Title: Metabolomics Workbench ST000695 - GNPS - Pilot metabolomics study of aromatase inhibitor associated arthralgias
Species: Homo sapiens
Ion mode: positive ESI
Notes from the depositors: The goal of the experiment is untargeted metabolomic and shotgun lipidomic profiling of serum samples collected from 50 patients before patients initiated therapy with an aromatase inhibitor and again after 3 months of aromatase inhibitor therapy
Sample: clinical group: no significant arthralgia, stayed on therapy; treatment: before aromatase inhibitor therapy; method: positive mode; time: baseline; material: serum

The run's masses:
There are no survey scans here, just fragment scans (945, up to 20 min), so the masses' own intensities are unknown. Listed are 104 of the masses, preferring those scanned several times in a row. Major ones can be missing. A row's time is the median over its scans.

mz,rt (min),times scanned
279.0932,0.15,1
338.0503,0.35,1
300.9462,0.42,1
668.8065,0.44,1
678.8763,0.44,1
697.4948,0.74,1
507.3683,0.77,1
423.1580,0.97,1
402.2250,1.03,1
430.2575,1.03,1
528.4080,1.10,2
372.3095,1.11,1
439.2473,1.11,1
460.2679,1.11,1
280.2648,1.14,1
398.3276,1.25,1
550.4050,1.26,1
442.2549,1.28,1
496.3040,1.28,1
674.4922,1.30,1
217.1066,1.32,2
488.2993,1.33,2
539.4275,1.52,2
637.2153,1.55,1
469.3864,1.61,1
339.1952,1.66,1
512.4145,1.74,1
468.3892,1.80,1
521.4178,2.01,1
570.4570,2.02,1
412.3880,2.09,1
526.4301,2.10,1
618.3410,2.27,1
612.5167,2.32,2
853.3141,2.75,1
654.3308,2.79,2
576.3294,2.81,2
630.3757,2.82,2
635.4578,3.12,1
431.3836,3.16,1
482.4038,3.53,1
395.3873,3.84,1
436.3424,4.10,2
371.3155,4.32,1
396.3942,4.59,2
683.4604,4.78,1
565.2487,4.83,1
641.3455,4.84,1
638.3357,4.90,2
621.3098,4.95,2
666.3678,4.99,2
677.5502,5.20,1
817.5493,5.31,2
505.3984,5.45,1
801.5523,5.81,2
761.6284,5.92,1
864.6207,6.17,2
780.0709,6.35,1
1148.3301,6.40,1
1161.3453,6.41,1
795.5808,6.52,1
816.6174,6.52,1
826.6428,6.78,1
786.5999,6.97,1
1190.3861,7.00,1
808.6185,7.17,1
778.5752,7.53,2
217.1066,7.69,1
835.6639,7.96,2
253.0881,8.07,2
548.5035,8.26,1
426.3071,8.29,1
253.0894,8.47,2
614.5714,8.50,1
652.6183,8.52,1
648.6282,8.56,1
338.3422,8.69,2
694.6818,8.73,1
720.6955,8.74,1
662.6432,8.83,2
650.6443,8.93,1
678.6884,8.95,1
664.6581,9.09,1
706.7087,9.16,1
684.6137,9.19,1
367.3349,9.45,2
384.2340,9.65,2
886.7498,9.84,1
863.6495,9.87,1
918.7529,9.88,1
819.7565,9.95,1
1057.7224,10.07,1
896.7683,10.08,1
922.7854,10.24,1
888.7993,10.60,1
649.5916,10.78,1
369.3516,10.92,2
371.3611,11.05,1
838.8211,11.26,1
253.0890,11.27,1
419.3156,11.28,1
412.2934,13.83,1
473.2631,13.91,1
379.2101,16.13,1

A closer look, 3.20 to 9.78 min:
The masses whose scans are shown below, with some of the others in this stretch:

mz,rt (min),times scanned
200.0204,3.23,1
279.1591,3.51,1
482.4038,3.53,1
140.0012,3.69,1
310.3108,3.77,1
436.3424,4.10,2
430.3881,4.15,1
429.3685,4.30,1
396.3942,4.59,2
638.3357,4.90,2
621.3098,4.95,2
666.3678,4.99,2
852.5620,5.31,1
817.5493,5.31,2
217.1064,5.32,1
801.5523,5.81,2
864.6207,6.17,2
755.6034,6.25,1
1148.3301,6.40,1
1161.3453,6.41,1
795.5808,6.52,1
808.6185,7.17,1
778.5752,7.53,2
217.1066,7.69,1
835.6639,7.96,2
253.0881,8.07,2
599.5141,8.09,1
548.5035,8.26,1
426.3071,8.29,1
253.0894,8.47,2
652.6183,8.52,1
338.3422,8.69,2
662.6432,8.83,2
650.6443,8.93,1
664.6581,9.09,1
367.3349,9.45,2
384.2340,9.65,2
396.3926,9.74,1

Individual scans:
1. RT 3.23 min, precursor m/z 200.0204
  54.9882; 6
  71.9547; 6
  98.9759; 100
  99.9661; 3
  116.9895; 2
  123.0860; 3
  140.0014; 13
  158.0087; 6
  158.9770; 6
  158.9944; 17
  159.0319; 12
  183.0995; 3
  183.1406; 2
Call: Probably not a sample metabolite as such: calcium adduct ion, CaC6H10NO4+.

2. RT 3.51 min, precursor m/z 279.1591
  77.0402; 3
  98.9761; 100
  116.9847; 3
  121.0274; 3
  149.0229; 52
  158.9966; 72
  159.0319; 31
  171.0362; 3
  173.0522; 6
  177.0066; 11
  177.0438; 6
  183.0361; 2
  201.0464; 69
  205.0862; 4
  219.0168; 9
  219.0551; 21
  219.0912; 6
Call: Probably not a sample metabolite as such: calcium adduct ion, CaC10H27N2O4+.

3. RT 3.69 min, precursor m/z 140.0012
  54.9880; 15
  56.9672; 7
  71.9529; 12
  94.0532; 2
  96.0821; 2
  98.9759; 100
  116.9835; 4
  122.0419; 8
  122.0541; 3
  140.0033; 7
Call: Likely inorganic or metal-containing ion.

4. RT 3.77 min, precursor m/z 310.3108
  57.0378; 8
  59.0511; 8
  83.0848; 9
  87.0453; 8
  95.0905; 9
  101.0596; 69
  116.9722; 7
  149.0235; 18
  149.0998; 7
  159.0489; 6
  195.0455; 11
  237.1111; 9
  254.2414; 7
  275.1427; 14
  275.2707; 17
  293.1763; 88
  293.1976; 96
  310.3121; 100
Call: Ion formula probably C20H40NO+. A better scan would help confirm this. Some main peaks are unassigned, so the spectrum may be mixed.

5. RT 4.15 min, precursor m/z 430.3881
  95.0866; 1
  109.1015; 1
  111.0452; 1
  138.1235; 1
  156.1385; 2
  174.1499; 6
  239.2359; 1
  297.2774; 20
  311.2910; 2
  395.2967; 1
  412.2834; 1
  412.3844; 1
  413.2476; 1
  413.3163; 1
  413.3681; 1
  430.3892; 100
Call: Ion formula C25H52NO4+; adduct and structure open. A better scan would help confirm this.

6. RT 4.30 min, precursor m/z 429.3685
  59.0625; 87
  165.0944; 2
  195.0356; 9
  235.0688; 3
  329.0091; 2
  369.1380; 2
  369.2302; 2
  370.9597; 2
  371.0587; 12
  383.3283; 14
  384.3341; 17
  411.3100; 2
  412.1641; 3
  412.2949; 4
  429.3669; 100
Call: Ion formula C24H49N2O4+; adduct and structure open. This ion alone may not settle the call.

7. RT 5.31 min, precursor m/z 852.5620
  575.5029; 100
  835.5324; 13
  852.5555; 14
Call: C43H83NO13P+; most likely C43H79O13P as [M+NH4]+. No structure assigned. Class: Glycerophospholipids.
Peaks: 575.5029 C37H67O4+; 835.5324 C43H80O13P+; 852.5555 C43H83NO13P+ (precursor)

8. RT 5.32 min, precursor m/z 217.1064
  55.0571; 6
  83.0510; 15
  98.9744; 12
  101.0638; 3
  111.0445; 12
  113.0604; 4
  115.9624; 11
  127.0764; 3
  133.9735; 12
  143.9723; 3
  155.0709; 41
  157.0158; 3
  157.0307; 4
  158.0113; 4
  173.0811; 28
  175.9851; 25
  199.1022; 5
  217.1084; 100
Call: [M+H]+ of C10H16O5; probably Lactone G (AA-DEG), O=C1CCCCC(=O)OCCOCCO1 or a near isomer.

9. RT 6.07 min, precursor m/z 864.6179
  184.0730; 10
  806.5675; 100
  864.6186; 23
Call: A weak lead: Hex2Cer 34:1;O2, C46H87NO13, [M+H]+. The selected precursor is its M+2 isotope peak.

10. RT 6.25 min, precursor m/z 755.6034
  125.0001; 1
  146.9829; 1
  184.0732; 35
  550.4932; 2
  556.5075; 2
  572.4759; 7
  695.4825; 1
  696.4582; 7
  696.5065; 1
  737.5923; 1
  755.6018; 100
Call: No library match. Tentative formulas, best first: C41H85N2NaO6P+, score 0.38.

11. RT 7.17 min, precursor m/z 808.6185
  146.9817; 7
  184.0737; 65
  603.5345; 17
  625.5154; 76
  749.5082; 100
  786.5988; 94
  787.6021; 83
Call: Ion formula probably C45H88NNaO7P+. This ion alone may not settle the call.

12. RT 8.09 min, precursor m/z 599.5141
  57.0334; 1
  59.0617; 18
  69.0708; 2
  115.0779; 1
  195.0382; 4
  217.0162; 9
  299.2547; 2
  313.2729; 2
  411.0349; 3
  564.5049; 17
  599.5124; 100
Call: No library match. No formula scored well. By mass alone: 69.0708 C5H9+, 57.0334 C3H5O+.

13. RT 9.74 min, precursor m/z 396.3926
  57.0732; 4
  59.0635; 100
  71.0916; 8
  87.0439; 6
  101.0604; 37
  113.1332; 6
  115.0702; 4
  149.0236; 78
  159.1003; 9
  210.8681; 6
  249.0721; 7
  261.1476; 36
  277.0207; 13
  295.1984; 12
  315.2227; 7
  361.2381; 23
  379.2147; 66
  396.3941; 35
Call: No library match. No formula scored well. By mass alone: 113.1332 C8H17+, 101.0604 C5H9O2+, 87.0439 C4H7O2+.

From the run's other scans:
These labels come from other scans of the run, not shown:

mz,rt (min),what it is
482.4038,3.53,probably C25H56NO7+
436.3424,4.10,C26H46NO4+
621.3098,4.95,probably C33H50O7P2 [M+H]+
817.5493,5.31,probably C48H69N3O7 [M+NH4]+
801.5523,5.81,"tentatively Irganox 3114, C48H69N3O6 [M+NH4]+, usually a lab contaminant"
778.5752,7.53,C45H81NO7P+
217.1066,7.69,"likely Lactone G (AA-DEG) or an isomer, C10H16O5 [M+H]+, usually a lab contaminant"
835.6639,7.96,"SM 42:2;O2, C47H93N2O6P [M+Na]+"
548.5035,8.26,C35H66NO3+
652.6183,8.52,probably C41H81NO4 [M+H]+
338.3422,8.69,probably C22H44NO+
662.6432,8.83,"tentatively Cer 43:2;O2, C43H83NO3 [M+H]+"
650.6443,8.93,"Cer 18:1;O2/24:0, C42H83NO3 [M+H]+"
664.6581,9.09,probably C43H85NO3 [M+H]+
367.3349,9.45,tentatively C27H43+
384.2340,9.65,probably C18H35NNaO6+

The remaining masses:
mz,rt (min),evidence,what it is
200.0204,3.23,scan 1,probably a calcium adduct ion
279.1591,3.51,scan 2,probably a calcium adduct ion
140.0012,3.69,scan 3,probably an inorganic or metal-containing ion
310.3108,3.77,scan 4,tentatively C20H40NO+ (the spectrum may be mixed)
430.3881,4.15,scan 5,probably C25H52NO4+
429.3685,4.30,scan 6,probably C24H49N2O4+
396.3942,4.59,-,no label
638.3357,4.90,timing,probably [M+NH4]+ of the molecule that gives 621.3098 (C33H50O7P2)
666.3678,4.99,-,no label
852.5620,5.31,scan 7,probably C43H79O13P [M+NH4]+
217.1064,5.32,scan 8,"likely Lactone G (AA-DEG) or an isomer, C10H16O5 [M+H]+, usually a lab contaminant"
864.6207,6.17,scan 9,perhaps an isotope peak of C46H88NO13+
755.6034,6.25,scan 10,no label
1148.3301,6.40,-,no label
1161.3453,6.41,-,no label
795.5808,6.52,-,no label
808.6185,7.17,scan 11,tentatively C45H88NNaO7P+
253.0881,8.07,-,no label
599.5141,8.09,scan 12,no label
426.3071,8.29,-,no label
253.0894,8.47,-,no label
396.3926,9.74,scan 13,no label

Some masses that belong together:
- At 4.95 min, 2 masses probably come from one molecule, C33H50O7P2: 621.3098 [M+H]+ and 638.3357 [M+NH4]+.